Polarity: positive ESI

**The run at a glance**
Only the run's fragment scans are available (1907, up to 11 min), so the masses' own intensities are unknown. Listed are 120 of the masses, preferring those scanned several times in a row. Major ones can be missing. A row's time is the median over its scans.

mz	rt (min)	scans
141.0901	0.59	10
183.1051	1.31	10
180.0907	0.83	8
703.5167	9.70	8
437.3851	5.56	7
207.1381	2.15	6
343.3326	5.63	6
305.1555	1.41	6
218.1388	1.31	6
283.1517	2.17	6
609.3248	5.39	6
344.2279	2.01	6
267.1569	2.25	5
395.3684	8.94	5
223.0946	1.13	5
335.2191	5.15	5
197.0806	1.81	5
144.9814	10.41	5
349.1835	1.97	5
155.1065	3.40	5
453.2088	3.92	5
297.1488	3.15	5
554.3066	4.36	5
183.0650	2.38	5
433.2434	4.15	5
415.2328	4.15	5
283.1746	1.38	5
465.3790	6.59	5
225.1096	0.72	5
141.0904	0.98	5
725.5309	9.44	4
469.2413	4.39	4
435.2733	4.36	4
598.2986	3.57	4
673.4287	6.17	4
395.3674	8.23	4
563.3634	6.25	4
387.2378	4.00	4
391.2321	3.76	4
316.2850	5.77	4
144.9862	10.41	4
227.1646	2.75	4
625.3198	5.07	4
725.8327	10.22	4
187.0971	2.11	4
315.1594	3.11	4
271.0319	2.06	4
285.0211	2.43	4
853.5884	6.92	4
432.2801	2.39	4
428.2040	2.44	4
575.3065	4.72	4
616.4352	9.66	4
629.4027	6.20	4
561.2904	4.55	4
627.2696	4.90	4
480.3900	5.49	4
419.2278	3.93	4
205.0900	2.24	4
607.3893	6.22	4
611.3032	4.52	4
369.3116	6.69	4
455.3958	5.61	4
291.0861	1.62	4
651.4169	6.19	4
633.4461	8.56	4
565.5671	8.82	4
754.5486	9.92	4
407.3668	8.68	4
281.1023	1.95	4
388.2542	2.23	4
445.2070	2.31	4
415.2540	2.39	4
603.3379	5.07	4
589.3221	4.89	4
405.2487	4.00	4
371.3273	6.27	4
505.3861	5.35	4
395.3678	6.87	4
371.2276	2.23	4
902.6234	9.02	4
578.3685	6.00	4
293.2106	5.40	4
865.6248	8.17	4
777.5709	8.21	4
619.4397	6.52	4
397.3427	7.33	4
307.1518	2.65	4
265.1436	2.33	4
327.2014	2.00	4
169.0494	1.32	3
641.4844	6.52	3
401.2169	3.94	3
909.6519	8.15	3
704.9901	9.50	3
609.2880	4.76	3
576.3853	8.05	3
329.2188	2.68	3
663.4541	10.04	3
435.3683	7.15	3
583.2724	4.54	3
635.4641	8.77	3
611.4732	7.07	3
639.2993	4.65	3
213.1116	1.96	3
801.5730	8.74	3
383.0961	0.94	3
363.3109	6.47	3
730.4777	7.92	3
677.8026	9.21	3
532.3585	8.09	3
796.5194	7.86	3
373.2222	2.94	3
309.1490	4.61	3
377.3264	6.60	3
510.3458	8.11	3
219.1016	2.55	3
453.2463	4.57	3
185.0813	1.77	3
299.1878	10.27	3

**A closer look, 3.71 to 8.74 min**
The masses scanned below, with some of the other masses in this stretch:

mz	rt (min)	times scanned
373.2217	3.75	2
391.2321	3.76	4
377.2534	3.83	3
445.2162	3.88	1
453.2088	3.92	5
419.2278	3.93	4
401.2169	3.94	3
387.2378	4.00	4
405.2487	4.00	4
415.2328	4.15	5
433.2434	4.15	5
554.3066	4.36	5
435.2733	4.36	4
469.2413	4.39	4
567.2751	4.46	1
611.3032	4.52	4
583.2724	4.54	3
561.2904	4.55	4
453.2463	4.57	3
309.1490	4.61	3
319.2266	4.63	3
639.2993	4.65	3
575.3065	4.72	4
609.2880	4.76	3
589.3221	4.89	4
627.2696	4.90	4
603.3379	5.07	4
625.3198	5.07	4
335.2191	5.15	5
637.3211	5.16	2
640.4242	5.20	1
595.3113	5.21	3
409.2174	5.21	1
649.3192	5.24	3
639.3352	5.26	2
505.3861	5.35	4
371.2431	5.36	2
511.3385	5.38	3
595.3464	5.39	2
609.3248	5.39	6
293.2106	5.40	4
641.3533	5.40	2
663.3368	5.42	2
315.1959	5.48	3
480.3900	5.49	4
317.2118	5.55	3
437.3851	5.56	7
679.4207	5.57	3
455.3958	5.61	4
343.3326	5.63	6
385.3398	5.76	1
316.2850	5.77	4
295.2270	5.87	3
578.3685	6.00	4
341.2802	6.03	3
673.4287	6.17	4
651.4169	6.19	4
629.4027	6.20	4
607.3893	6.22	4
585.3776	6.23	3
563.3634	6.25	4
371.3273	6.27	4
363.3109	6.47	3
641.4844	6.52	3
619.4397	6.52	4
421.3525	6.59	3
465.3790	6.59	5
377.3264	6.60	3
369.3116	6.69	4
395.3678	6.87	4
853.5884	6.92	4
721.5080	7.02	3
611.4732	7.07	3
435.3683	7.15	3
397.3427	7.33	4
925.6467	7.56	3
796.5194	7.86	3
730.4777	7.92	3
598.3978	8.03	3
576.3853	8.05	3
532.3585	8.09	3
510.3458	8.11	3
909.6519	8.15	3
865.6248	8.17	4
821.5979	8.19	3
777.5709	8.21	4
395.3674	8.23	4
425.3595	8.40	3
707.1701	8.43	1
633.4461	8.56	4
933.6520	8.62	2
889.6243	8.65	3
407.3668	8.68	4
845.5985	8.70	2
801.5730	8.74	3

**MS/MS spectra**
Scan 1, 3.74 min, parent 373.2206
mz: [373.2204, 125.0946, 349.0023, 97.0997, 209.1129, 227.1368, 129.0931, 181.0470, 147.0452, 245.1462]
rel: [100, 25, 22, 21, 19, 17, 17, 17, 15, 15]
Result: Tentative composition C19H33O7+. A better scan would help confirm this. Much of the strong signal is not assigned to this ion.

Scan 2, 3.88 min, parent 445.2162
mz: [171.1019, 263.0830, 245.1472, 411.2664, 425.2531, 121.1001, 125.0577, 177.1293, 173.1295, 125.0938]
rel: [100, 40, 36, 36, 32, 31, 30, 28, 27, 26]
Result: By mass alone: 171.1019 C9H15O3+. Formula: undetermined. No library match.

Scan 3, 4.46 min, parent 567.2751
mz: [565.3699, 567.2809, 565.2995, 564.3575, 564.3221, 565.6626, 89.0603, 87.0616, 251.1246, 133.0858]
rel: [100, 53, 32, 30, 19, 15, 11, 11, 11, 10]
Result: By mass alone: 133.0858 C6H13O3+. Formula: undetermined. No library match.

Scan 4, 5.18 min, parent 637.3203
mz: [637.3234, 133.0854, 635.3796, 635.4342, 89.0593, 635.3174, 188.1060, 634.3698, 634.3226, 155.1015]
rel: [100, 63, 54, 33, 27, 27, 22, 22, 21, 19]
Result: By mass alone: 133.0854 C6H13O3+, 89.0593 C4H9O2+. Possible markers: 133.0854 (polyethylene glycol unit), 89.0593 (polyethylene glycol unit). Formula: undetermined. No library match.

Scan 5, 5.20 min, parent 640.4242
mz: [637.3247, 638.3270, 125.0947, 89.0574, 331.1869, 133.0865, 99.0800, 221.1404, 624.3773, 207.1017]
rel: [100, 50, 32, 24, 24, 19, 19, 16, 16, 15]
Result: By mass alone: 99.0800 C6H11O+. Formula: undetermined. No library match.

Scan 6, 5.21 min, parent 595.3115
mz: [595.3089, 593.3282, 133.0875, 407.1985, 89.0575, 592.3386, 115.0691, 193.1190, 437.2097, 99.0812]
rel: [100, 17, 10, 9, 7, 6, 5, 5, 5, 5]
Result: Tentative composition C30H44N4NaO7+. Another ion of the same compound would help confirm this. Confidence 0.60.
Peak formulas, by exact mass: 99.0812 C6H11O+; 193.1190 C10H18NaO2+; 595.3089 C30H44N4NaO7+ (precursor)

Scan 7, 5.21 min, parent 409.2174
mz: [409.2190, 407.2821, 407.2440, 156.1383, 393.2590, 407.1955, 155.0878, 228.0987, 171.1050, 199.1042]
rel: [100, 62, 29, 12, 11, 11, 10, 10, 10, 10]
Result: By mass alone: 156.1383 C9H18NO+. Formula: undetermined. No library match.

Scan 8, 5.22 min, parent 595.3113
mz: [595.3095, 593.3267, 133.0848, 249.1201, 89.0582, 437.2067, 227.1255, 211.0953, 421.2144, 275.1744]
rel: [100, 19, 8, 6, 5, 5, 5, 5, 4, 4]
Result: Tentative composition C30H44N4NaO7+. Another ion of the same compound would help confirm this. Confidence 0.63.
Peak formulas, by exact mass: 249.1201 C11H18N2NaO3+; 275.1744 C16H23N2O2+; 595.3095 C30H44N4NaO7+ (precursor)

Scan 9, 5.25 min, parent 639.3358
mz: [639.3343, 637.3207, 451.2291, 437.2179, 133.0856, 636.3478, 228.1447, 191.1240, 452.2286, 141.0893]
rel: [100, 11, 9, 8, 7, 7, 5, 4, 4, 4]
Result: Tentative composition C31H52NaO12+. A better scan would help confirm this.

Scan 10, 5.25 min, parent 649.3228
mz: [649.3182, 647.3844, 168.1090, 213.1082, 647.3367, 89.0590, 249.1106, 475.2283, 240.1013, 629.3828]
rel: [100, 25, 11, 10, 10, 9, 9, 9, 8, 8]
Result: By mass alone: 89.0590 C4H9O2+. Possible markers: 89.0590 (polyethylene glycol unit). Formula: undetermined. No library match.

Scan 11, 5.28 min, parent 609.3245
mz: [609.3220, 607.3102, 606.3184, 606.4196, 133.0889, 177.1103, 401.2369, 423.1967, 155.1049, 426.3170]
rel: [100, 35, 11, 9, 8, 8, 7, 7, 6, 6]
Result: Tentative composition C30H50NaO11+. Another ion of the same compound would help confirm this.

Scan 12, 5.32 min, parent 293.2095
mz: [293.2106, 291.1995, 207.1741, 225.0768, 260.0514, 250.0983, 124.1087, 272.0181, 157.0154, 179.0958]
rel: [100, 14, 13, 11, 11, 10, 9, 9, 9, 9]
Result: Tentative composition C18H29O3+. A better scan would help confirm this.

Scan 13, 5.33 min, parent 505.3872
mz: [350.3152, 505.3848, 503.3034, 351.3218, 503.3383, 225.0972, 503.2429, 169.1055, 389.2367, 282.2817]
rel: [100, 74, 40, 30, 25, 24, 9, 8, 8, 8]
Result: Tentative composition C31H53O5+. A better scan would help confirm this.

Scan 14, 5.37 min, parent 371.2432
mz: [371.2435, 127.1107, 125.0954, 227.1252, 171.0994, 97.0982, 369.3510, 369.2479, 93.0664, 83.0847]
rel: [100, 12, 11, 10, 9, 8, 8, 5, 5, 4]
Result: Tentative composition C20H35O6+. A better scan would help confirm this.

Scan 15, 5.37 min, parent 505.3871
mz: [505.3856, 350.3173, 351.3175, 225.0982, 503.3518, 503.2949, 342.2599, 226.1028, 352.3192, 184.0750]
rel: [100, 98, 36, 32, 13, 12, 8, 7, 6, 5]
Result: Tentative composition C31H53O5+. A better scan would help confirm this. Confidence 0.73.

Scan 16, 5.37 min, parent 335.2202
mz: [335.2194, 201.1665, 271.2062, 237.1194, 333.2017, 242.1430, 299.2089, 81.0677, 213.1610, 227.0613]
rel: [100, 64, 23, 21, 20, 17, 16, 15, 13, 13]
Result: Ion formula C20H31O4+; adduct and structure open. A better scan would help confirm this. Much of the strong signal is not assigned to this ion.

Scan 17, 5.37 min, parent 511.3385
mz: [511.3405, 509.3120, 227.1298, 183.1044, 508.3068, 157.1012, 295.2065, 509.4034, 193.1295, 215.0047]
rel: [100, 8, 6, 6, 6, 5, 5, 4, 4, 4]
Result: Tentative composition C30H48NaO5+. A better scan would help confirm this.

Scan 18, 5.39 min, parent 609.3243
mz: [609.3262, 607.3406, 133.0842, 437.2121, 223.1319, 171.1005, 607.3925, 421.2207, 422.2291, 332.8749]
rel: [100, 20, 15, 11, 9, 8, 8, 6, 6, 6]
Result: Tentative composition C30H50NaO11+.

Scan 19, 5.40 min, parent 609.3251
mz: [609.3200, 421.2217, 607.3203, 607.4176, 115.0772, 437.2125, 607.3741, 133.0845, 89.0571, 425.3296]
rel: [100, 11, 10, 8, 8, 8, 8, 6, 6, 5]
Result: Tentative composition C30H50NaO11+. Another ion of the same compound would help confirm this.

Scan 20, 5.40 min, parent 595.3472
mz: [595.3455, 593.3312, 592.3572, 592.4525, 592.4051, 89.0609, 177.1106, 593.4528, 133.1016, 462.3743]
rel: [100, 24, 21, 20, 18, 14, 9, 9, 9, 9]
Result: By mass alone: 133.1016 C10H13+. Formula: undetermined. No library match.

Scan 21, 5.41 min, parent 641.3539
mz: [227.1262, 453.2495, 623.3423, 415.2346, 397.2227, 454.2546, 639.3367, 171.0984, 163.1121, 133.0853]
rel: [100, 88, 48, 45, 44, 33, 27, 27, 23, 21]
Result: Tentative composition C33H53O12+. Another ion of the same compound would help confirm this. Confidence 0.53.
Peak formulas, by exact mass: 133.0853 C6H13O3+; 163.1121 C11H15O+; 227.1262 C12H19O4+; 397.2227 C21H33O7+; 623.3423 C33H51O11+ loss of H2O

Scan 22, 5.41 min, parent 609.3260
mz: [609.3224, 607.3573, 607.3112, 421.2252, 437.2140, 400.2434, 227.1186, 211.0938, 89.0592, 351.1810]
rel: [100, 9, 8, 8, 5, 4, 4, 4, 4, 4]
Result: Tentative composition C30H50NaO11+. Another ion of the same compound would help confirm this.

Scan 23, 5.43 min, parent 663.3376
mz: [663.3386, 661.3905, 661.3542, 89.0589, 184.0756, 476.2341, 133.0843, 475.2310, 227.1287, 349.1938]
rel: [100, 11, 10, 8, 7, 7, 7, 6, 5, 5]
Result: By mass alone: 89.0589 C4H9O2+. Possible markers: 89.0589 (polyethylene glycol unit). Formula: undetermined. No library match.

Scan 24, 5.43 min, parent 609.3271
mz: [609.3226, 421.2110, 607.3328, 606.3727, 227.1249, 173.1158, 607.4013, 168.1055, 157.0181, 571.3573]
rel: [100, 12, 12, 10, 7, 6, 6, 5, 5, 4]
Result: Tentative composition C30H50NaO11+. Another ion of the same compound would help confirm this.

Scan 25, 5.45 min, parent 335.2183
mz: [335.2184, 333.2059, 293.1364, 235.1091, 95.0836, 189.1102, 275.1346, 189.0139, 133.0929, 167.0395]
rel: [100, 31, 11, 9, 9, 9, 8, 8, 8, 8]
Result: Tentative composition C18H32NaO4+. A better scan would help confirm this.

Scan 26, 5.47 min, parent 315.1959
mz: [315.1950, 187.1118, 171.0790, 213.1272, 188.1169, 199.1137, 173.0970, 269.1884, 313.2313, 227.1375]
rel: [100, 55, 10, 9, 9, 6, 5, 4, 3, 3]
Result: Tentatively CC(C)c1ccc2c(c1)C(=O)CC1C(C)(C(=O)O)CCCC21C or a related isomer (C20H26O3, [M+H]+). A better scan would help confirm this. Confidence 0.60.
Peak formulas, by exact mass: 187.1118 C13H15O+; 213.1272 C15H17O+; 269.1884 C19H25O+ loss of CH2O2; 315.1950 C20H27O3+ (precursor)
Ranked candidates for C20H26O3 [M+H]+: 39% CC(C)c1ccc2c(c1)C(=O)CC1C(C)(C(=O)O)CCCC21C; 3% CCc1c(C)ccc2c1C(=O)CC1C(C)(C(=O)O)CCCC21C; 58% none of these

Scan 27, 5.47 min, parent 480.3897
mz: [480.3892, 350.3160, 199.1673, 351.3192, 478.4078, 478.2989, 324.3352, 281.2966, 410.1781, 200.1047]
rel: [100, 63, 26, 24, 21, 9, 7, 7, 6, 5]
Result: Formula: undetermined. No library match.

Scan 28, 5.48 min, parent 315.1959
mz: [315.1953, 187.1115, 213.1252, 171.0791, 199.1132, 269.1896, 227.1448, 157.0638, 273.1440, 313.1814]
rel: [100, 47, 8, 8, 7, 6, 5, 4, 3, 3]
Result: Likely CC(C)c1ccc2c(c1)C(=O)CC1C(C)(C(=O)O)CCCC21C or a close isomer (C20H26O3, [M+H]+). A better scan would help confirm this. Confidence 0.70.
Peak formulas, by exact mass: 157.0638 C11H9O+; 171.0791 C12H11O+; 187.1115 C13H15O+; 269.1896 C19H25O+ loss of CH2O2; 315.1953 C20H27O3+ (precursor)
Ranked candidates for C20H26O3 [M+H]+: 38% CC(C)c1ccc2c(c1)C(=O)CC1C(C)(C(=O)O)CCCC21C; 3% CCc1c(C)ccc2c1C(=O)CC1C(C)(C(=O)O)CCCC21C; 59% none of these

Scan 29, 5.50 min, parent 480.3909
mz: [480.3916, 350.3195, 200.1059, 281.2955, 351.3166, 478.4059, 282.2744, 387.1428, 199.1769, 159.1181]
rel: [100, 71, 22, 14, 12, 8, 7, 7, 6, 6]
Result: Formula: undetermined. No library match.

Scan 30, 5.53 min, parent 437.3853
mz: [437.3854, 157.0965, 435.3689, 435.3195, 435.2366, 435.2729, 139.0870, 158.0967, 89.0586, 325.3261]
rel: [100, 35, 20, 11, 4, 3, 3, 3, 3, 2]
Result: By mass alone: 158.0967 C11H12N+, 139.0870 C7H11N2O+. Formula: undetermined. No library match.

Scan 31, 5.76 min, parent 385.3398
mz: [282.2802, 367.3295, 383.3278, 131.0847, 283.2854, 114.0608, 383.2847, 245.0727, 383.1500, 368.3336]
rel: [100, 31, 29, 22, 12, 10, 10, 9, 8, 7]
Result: Neutral losses: H2O to 367.3295. By mass alone: 131.0847 C10H11+. Formula: undetermined. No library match.

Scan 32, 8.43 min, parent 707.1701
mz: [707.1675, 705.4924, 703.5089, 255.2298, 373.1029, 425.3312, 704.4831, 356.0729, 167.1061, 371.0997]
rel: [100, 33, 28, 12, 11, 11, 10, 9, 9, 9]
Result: Formula: undetermined. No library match.

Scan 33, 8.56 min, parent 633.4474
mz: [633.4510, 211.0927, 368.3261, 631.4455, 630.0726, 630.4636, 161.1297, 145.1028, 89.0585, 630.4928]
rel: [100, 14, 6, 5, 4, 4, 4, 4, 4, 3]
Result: Tentative composition C39H62NaO5+. Another ion of the same compound would help confirm this.

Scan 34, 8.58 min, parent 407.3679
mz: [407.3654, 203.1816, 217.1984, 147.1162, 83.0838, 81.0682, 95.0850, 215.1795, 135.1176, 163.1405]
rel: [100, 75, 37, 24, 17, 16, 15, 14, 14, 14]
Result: Ion formula C30H47+; adduct and structure open. A better scan would help confirm this.

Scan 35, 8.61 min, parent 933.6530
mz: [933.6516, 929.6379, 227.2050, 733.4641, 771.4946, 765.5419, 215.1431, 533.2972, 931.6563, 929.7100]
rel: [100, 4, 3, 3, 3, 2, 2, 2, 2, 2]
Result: Tentative composition C48H94NaO15+. Another ion of the same compound would help confirm this.

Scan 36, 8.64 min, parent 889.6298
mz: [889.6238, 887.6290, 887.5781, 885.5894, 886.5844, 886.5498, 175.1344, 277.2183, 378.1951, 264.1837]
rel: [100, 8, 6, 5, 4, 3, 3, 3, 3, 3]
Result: Formula: undetermined. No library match.

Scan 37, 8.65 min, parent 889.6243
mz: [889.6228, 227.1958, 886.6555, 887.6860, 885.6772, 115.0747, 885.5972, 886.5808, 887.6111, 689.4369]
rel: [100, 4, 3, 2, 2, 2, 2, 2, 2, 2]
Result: Tentative composition C46H90NaO14+. A better scan would help confirm this.

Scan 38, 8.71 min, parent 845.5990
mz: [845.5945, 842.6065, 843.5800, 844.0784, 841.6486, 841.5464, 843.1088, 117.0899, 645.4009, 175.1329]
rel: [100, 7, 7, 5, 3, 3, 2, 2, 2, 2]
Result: Tentative composition C44H86NaO13+. A better scan would help confirm this.

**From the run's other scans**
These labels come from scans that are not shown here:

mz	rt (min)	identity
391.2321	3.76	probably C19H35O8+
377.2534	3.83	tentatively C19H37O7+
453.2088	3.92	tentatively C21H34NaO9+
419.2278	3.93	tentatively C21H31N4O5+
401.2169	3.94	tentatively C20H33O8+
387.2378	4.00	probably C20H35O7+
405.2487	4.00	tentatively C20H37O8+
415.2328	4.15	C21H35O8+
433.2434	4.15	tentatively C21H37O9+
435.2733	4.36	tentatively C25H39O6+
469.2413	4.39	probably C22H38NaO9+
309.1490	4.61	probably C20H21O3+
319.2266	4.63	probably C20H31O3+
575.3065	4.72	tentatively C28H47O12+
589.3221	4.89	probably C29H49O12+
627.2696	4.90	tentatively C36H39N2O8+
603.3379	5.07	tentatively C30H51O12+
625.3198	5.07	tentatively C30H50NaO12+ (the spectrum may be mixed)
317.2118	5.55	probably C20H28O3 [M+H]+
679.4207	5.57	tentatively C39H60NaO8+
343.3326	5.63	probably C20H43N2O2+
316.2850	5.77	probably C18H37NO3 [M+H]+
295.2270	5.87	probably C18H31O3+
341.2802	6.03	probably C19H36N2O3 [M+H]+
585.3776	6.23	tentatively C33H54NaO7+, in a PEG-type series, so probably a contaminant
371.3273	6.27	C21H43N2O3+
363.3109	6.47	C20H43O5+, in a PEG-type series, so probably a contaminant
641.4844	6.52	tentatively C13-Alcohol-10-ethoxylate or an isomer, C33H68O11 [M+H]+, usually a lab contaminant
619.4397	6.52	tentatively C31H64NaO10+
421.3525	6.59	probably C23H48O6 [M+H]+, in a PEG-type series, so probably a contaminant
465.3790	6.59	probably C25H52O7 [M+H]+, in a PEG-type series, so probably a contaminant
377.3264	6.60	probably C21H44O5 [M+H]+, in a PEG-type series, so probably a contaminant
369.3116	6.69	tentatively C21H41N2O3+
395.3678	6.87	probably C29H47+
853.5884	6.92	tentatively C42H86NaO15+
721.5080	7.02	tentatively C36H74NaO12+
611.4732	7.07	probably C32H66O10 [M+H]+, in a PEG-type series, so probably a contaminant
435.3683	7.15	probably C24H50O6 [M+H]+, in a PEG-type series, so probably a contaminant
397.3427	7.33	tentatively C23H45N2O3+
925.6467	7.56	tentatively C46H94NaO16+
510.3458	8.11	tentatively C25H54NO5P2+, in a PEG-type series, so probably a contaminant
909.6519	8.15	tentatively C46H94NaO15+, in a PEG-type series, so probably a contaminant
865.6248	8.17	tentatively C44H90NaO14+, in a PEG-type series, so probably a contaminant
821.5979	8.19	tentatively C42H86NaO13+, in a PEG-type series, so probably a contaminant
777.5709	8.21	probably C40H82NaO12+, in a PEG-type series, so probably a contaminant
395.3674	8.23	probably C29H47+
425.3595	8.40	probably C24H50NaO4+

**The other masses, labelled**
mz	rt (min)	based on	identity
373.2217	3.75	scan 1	tentatively C19H33O7+ (the spectrum may be mixed)
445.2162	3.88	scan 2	not assigned
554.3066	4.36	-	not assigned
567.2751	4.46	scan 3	not assigned
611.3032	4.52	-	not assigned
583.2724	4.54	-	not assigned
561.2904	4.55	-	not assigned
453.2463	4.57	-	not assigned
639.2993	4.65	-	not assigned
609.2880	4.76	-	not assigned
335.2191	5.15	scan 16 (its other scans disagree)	probably C20H31O4+ (the spectrum may be mixed)
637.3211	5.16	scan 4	not assigned
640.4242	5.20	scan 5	not assigned
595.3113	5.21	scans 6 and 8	tentatively C30H44N4NaO7+
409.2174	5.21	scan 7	not assigned
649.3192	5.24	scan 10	not assigned
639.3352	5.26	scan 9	tentatively C31H52NaO12+
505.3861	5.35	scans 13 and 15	tentatively C31H53O5+
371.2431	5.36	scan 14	tentatively C20H35O6+
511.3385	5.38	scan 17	tentatively C30H48NaO5+
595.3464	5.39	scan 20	not assigned
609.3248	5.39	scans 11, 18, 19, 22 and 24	tentatively C30H50NaO11+
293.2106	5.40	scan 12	tentatively C18H29O3+
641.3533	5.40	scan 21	tentatively C33H53O12+
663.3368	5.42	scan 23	not assigned
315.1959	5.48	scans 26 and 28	likely CC(C)c1ccc2c(c1)C(=O)CC1C(C)(C(=O)O)CCCC21C or an isomer, C20H26O3 [M+H]+
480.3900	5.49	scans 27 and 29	not assigned
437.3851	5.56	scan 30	not assigned
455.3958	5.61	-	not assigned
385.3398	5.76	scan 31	not assigned
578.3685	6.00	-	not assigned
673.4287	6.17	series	likely an ethoxylated polymer, in a series with steps of C2H4O
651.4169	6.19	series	likely an ethoxylated polymer, in a series with steps of C2H4O
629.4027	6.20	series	likely an ethoxylated polymer, in a series with steps of C2H4O
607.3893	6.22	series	likely an ethoxylated polymer, in a series with steps of C2H4O
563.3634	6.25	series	likely an ethoxylated polymer, in a series with steps of C2H4O
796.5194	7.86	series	likely an ethoxylated polymer, in a series with steps of C2H4O
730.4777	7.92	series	likely an ethoxylated polymer, in a series with steps of C2H4O
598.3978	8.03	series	likely an ethoxylated polymer, in a series with steps of C2H4O
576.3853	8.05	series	likely an ethoxylated polymer, in a series with steps of C2H4O
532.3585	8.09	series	likely an ethoxylated polymer, in a series with steps of C2H4O
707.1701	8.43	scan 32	not assigned
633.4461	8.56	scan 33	tentatively C39H62NaO5+
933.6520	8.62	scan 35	tentatively C48H94NaO15+
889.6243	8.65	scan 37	tentatively C46H90NaO14+
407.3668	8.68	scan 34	probably C30H47+
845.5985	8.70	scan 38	tentatively C44H86NaO13+
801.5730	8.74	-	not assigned